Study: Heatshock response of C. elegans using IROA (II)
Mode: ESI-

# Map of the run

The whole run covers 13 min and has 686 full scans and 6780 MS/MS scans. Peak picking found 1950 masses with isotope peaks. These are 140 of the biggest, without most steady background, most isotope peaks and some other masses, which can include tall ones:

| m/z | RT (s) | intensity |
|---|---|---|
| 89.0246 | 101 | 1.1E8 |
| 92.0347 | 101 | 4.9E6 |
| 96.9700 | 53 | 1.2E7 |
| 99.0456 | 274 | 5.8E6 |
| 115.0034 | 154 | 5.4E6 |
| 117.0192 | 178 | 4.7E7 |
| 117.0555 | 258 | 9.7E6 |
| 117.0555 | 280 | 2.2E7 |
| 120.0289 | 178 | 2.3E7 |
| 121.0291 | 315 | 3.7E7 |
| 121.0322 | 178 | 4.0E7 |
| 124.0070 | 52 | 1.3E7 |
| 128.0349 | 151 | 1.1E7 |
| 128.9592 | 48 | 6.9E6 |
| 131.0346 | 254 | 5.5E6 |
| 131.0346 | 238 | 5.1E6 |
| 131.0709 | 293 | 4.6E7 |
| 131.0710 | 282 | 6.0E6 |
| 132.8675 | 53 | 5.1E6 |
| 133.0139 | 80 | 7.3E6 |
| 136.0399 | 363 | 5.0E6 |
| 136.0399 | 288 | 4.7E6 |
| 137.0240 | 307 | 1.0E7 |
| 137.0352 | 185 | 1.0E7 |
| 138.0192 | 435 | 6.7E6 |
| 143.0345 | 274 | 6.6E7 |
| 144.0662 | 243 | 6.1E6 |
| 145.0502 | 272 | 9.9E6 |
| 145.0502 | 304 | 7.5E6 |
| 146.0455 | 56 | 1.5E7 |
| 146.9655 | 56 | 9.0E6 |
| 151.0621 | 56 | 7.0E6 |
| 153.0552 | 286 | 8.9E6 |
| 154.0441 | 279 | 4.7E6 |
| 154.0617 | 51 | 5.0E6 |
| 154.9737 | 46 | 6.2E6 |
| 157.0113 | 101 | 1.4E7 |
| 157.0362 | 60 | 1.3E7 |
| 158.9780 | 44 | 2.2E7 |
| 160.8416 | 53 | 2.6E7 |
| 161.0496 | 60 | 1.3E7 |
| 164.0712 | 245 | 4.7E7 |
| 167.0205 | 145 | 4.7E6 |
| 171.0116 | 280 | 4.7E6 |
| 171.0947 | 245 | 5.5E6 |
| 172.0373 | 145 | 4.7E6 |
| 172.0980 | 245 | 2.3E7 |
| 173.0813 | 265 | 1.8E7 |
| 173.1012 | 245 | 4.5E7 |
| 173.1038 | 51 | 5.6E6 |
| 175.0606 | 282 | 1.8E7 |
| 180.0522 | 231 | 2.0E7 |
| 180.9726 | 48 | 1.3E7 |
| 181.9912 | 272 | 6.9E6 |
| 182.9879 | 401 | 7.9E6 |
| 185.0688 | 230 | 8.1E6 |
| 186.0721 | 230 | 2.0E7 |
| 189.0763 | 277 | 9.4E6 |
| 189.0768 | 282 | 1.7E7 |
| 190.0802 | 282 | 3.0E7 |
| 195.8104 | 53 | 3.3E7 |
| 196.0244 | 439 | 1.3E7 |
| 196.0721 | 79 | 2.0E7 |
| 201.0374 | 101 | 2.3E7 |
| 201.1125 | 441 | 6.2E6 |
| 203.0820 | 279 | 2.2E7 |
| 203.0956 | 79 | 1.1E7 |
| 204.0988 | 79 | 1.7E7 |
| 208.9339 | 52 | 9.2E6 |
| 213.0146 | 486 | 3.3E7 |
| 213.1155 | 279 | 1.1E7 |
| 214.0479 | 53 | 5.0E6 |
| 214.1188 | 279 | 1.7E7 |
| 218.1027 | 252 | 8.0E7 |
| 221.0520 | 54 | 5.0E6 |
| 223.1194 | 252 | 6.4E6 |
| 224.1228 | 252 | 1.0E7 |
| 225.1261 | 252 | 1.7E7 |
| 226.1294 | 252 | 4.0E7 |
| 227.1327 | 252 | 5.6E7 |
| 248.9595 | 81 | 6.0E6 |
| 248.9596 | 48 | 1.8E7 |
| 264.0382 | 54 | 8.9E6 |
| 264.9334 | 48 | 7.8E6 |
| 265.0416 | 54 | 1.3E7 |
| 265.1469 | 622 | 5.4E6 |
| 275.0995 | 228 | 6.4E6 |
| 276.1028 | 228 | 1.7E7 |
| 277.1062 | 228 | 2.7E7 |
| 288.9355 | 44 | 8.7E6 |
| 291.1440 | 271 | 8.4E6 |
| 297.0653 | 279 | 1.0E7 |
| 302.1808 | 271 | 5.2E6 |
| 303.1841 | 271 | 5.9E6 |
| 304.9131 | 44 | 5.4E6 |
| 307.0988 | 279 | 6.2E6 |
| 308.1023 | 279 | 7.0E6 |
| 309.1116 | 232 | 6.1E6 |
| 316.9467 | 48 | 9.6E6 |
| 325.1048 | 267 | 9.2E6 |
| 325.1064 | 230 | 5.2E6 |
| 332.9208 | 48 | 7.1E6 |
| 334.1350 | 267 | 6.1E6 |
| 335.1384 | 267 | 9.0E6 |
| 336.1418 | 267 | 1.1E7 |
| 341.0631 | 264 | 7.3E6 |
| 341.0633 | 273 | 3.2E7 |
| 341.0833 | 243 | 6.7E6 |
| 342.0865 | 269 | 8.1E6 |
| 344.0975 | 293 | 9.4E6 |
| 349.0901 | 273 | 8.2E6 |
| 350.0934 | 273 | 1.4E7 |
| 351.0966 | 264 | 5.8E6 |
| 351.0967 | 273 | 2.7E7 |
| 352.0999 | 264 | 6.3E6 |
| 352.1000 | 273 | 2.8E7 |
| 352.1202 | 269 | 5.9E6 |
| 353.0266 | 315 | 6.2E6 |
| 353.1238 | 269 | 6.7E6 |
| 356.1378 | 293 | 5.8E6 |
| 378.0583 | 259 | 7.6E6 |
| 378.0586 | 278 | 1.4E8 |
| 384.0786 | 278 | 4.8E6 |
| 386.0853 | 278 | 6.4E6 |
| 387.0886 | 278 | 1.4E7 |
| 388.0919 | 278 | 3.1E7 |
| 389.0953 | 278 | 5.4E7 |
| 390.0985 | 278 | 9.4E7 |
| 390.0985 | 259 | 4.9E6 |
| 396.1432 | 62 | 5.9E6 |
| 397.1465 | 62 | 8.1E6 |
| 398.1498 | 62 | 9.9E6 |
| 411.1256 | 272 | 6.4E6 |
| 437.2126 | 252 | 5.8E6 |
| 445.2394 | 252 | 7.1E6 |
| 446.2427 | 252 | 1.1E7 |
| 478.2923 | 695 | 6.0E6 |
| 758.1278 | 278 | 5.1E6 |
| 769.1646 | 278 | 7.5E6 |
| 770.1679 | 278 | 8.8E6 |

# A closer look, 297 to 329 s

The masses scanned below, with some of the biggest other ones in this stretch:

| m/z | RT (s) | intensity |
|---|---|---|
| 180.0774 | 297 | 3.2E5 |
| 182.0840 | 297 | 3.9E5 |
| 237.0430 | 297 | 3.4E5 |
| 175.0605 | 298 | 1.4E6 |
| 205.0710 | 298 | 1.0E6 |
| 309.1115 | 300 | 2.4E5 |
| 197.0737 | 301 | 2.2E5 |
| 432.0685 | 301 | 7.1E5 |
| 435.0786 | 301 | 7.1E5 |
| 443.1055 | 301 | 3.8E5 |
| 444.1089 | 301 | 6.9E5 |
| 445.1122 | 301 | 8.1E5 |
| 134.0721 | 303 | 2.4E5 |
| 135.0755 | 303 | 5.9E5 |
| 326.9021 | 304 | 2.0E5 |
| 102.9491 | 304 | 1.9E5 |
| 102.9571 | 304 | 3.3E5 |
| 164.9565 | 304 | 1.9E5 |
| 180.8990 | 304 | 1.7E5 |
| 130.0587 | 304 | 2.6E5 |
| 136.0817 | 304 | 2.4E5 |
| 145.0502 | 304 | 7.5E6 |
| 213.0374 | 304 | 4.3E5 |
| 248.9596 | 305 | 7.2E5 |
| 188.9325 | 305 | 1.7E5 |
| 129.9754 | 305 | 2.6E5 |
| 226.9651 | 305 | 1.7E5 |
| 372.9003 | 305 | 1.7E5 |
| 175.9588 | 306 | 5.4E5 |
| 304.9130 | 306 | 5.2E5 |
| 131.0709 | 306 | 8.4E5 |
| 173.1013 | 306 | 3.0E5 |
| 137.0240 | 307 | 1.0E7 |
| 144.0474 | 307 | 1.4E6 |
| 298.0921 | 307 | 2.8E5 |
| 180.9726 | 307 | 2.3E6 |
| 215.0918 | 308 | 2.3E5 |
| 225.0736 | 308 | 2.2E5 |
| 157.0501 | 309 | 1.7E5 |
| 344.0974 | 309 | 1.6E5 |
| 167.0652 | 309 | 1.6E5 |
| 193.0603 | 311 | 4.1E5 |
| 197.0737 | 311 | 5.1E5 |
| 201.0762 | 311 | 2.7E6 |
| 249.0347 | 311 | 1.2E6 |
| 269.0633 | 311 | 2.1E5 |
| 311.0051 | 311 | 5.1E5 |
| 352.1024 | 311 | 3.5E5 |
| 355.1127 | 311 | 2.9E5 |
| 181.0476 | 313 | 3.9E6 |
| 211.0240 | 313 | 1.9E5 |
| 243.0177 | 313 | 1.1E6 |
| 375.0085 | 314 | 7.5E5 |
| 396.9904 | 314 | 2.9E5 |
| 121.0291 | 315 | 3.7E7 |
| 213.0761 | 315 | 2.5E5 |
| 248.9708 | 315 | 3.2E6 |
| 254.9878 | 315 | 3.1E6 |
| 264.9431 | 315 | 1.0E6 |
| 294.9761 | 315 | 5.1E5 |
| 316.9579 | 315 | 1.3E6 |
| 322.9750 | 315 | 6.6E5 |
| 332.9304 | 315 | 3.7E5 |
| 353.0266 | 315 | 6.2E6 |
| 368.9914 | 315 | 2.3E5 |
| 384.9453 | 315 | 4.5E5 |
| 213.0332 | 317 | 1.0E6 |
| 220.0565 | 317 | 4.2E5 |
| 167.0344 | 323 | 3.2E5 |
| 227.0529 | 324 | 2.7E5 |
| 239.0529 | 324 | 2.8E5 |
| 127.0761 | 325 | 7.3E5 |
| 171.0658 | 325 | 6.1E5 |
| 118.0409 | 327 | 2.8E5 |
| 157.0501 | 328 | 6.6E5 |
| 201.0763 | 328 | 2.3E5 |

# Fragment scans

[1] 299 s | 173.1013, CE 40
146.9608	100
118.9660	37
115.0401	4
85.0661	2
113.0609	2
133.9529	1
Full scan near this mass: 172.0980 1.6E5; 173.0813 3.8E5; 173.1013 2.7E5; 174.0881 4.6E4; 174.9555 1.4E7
Likely inorganic or metal-containing ion. The spectrum may be mixed.

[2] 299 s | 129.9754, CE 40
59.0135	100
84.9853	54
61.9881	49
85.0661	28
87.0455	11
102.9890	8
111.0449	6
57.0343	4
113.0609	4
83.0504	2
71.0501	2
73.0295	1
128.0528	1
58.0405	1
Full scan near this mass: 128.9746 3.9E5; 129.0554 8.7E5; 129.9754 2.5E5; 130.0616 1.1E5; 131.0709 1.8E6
Formula: undetermined. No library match. The spectrum may be mixed.

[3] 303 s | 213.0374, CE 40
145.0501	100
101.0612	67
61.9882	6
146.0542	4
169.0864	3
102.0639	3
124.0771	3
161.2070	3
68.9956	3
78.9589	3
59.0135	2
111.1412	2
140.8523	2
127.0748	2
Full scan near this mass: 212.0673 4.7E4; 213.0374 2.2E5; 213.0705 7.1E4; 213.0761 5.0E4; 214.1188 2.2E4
Tentative composition C7H10NaO6-. This ion alone may not settle the call.
Peak assignments:
145.0501 C6H9O4- loss of CHNaO2
101.0612 C5H9O2-

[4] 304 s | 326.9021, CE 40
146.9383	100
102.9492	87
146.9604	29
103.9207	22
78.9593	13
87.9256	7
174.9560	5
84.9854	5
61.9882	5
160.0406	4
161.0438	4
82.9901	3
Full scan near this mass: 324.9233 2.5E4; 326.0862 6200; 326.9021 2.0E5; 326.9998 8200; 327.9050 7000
Likely inorganic or metal-containing ion.

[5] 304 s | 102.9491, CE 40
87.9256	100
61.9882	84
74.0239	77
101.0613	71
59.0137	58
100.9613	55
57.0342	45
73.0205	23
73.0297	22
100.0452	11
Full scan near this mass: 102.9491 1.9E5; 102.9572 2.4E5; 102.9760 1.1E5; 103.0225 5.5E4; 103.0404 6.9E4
Formula: undetermined. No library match. The spectrum may be mixed.

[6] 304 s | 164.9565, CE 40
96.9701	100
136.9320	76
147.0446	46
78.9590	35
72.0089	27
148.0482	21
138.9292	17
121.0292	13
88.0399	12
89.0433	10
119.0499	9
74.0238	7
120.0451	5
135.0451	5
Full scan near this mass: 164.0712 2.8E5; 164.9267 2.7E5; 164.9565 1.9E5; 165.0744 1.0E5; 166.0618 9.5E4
Formula: undetermined. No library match. The spectrum may be mixed.

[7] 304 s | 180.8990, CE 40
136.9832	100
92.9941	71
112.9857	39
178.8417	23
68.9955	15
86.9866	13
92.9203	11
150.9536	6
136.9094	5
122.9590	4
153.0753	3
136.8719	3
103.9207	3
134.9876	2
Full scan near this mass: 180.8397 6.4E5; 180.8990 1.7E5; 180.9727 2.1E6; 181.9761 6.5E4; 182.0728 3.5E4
Likely inorganic or metal-containing ion. The spectrum may be mixed.

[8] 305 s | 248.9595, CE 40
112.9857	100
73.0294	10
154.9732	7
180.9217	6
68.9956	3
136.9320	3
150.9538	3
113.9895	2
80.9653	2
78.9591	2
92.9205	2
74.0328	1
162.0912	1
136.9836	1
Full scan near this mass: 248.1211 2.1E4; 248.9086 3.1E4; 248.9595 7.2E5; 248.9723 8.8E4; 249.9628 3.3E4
Likely inorganic or metal-containing ion.

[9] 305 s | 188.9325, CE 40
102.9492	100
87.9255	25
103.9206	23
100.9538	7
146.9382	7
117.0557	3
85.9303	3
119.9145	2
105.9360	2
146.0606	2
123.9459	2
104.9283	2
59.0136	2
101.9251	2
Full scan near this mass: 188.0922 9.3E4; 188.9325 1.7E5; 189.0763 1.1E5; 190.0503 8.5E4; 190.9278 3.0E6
Likely inorganic or metal-containing ion. The spectrum may be mixed.

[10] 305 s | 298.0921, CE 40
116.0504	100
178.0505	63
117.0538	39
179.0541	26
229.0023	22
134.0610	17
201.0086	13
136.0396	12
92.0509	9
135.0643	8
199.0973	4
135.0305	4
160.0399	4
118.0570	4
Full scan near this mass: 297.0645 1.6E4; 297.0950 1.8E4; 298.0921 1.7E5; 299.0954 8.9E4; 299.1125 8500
Neutral losses: C6H10O5 to 136.0396. Formula: undetermined. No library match.

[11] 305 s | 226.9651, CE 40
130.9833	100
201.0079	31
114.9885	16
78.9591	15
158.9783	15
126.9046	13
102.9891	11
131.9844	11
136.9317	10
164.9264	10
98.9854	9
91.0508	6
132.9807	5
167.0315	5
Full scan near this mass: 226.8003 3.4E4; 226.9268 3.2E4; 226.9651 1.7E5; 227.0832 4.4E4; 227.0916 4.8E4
Likely inorganic or metal-containing ion. The spectrum may be mixed.

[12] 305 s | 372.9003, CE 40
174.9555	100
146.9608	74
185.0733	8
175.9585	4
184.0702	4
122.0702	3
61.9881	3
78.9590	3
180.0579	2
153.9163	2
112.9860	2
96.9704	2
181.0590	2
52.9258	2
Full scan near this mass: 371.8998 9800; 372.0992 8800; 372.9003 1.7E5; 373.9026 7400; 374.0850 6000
Likely inorganic or metal-containing ion.

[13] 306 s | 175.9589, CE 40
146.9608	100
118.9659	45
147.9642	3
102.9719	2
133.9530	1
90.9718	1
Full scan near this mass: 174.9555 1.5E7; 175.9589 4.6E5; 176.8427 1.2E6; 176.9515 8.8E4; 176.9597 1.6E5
Likely inorganic or metal-containing ion.

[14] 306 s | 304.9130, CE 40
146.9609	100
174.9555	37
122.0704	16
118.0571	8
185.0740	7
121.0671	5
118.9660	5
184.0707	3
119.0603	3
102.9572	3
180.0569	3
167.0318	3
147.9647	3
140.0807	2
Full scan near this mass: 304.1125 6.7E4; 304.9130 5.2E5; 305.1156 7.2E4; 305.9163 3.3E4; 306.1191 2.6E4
Likely inorganic or metal-containing ion.

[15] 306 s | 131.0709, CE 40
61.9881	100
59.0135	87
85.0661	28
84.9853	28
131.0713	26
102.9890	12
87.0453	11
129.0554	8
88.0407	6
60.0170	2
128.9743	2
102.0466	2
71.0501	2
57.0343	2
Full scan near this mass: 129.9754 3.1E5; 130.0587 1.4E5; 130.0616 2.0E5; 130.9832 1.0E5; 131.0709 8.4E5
Ion formula C6H11O3-; adduct and structure open.

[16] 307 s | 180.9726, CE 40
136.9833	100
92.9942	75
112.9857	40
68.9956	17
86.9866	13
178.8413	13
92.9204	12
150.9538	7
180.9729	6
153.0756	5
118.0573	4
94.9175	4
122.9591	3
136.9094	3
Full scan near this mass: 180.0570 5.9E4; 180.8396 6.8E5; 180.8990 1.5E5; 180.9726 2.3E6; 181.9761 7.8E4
Tentatively Trifluoroacetic acid, O=C(O)C(F)(F)F (C2HF3O2, [M-H+HCOONa]-). This ion alone may not settle the call.
Peak assignments:
180.9729 C3HF3NaO4- (precursor)
136.9833 C2HF3NaO2- loss of CO2
112.9857 C2F3O2- loss of CHNaO2
86.9866 CHFNaO2- loss of C2F2O2
68.9956 CF3-

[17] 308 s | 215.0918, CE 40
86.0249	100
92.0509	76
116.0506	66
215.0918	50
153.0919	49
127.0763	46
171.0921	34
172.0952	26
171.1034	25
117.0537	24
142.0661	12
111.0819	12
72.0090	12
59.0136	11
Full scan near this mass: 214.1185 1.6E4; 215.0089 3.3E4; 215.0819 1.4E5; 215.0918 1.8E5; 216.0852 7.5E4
Tentative composition C10H15O5-. This spectrum alone may not be enough to confirm it. Much of the strong signal is not assigned to this ion.

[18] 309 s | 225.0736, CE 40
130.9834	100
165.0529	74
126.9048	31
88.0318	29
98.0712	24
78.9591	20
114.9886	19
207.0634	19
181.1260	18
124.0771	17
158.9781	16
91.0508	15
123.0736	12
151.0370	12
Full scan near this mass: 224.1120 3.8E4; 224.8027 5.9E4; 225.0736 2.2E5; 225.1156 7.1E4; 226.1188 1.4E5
Neutral losses: H2O to 207.0634, C2H4O2 to 165.0529. Formula: undetermined. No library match.

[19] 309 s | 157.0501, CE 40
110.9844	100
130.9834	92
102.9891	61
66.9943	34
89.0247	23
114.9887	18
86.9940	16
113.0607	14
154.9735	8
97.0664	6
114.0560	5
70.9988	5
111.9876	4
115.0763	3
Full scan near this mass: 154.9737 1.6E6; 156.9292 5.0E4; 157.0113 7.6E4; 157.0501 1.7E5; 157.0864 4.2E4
Tentative composition C7H9O4-. Much of the strong signal is not assigned to this ion. The spectrum may be mixed.

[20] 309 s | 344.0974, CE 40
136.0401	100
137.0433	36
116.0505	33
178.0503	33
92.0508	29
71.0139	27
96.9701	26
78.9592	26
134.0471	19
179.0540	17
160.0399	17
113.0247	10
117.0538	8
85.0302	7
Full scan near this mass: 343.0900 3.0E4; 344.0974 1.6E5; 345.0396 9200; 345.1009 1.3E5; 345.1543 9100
Formula: undetermined. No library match.

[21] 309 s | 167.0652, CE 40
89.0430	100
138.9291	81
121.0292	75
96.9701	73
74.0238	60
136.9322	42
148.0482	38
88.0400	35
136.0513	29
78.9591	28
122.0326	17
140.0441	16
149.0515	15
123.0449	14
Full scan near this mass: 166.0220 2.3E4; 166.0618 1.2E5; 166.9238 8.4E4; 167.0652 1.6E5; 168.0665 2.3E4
Formula: undetermined. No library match.

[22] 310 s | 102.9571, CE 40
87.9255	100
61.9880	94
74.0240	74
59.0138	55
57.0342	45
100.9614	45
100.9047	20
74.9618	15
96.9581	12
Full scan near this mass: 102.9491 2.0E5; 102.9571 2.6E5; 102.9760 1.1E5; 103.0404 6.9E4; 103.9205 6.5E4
Formula: undetermined. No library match. The spectrum may be mixed.

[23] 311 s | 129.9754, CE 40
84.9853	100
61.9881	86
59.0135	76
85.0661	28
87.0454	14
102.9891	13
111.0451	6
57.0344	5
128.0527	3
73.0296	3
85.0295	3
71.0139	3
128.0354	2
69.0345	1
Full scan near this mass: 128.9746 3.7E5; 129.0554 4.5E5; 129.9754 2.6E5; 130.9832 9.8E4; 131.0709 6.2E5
Formula: undetermined. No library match.

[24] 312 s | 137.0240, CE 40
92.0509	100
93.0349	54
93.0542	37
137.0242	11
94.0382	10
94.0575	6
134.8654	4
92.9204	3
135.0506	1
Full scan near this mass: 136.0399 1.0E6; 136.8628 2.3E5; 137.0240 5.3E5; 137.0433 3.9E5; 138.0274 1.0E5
Likely formula C7H6O3 ([M-H]-, ion C7H5O3-). Much of the strong signal is not assigned to this ion. The spectrum may be mixed.

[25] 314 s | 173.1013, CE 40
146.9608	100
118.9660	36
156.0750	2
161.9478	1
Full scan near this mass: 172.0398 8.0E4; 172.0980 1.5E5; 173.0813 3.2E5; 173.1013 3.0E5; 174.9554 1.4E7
Likely inorganic or metal-containing ion. The spectrum may be mixed.

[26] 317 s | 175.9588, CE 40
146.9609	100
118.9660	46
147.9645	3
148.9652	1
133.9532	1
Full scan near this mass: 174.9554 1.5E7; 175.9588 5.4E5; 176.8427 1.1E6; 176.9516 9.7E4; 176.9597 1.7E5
Likely inorganic or metal-containing ion.

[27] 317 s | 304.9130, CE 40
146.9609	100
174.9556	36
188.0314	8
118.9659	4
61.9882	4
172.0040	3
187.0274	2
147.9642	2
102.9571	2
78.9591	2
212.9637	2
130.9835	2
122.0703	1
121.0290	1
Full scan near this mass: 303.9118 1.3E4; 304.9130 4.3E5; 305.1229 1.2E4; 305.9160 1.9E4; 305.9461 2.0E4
Likely inorganic or metal-containing ion.

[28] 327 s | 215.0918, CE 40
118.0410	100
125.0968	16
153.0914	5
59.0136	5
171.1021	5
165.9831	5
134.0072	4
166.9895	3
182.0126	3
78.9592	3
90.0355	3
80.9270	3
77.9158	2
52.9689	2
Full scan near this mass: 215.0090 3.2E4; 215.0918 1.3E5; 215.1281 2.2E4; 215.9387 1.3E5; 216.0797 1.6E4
Tentative composition C10H15O5-. This spectrum alone may not be enough to confirm it.

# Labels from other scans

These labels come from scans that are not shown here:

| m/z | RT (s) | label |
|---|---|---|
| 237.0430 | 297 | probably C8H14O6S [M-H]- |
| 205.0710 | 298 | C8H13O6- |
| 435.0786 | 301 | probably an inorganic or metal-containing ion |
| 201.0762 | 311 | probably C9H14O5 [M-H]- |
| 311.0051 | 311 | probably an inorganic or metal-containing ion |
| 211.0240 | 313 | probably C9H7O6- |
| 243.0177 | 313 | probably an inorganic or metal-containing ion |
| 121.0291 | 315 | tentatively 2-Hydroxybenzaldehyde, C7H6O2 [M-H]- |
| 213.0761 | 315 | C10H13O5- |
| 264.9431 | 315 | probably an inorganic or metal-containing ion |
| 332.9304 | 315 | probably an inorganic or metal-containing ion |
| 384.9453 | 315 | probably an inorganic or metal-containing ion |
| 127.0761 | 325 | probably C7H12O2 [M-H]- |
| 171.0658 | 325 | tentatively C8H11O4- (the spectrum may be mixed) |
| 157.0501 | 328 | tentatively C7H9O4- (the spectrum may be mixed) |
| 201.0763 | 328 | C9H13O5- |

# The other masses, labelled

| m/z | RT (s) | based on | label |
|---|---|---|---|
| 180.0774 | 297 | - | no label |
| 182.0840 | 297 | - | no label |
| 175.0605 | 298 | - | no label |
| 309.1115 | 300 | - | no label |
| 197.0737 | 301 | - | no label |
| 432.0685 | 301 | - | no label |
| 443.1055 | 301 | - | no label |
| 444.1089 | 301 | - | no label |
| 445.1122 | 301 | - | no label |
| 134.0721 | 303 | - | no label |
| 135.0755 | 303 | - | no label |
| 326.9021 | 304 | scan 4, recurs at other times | probably an inorganic or metal-containing ion (perhaps background, or a peak's tail) |
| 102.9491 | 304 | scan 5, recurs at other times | no label (perhaps background, or a peak's tail) |
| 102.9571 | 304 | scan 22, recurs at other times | no label (perhaps background, or a peak's tail) |
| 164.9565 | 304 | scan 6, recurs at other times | no label (perhaps background, or a peak's tail) |
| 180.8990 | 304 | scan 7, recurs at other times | probably an inorganic or metal-containing ion (perhaps background, or a peak's tail) |
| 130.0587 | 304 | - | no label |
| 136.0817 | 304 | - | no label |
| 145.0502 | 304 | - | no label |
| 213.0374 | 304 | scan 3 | tentatively C7H10NaO6- |
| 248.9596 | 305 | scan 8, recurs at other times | probably an inorganic or metal-containing ion (perhaps background, or a peak's tail) |
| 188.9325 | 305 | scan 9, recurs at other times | probably an inorganic or metal-containing ion (perhaps background, or a peak's tail) |
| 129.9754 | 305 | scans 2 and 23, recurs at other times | no label (perhaps background, or a peak's tail) |
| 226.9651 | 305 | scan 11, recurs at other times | probably an inorganic or metal-containing ion (perhaps background, or a peak's tail) |
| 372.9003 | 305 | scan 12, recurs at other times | probably an inorganic or metal-containing ion (perhaps background, or a peak's tail) |
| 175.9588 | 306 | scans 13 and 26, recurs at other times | probably an inorganic or metal-containing ion (perhaps background, or a peak's tail) |
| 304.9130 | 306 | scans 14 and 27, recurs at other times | probably an inorganic or metal-containing ion (perhaps background, or a peak's tail) |
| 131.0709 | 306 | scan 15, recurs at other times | probably C6H11O3- (perhaps background, or a peak's tail) |
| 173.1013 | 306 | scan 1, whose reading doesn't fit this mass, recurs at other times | no label (perhaps background, or a peak's tail) |
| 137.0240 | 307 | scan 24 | probably C7H6O3 [M-H]- (the spectrum may be mixed) |
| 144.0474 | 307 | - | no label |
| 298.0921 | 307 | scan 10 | no label |
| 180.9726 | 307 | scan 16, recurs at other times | tentatively Trifluoroacetic acid, C2HF3O2 [M-H+HCOONa]-, usually a lab contaminant (perhaps background, or a peak's tail) |
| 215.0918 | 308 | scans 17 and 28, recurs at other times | tentatively C10H15O5- (the spectrum may be mixed) (perhaps background, or a peak's tail) |
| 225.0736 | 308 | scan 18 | no label |
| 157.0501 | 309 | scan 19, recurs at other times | tentatively C7H9O4- (the spectrum may be mixed) (perhaps background, or a peak's tail) |
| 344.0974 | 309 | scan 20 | no label |
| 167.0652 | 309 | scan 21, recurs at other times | no label (perhaps background, or a peak's tail) |
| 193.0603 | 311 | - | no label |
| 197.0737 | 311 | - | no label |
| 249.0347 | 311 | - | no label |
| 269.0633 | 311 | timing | probably [M-H+HCOONa]- of the molecule that gives 201.0762 (C9H14O5) |
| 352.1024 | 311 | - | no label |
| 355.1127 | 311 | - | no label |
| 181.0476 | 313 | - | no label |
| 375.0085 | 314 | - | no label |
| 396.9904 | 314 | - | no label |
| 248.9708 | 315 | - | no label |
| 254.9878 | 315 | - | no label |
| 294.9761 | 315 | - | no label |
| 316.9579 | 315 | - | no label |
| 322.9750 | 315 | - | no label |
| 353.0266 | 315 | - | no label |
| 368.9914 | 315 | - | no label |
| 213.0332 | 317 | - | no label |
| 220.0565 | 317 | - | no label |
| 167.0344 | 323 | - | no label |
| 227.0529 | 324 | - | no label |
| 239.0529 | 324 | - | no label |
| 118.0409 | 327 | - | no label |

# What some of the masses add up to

- At 311 s, 2 masses probably come from one molecule, C9H14O5: 201.0762 [M-H]- and 269.0633 [M-H+HCOONa]-.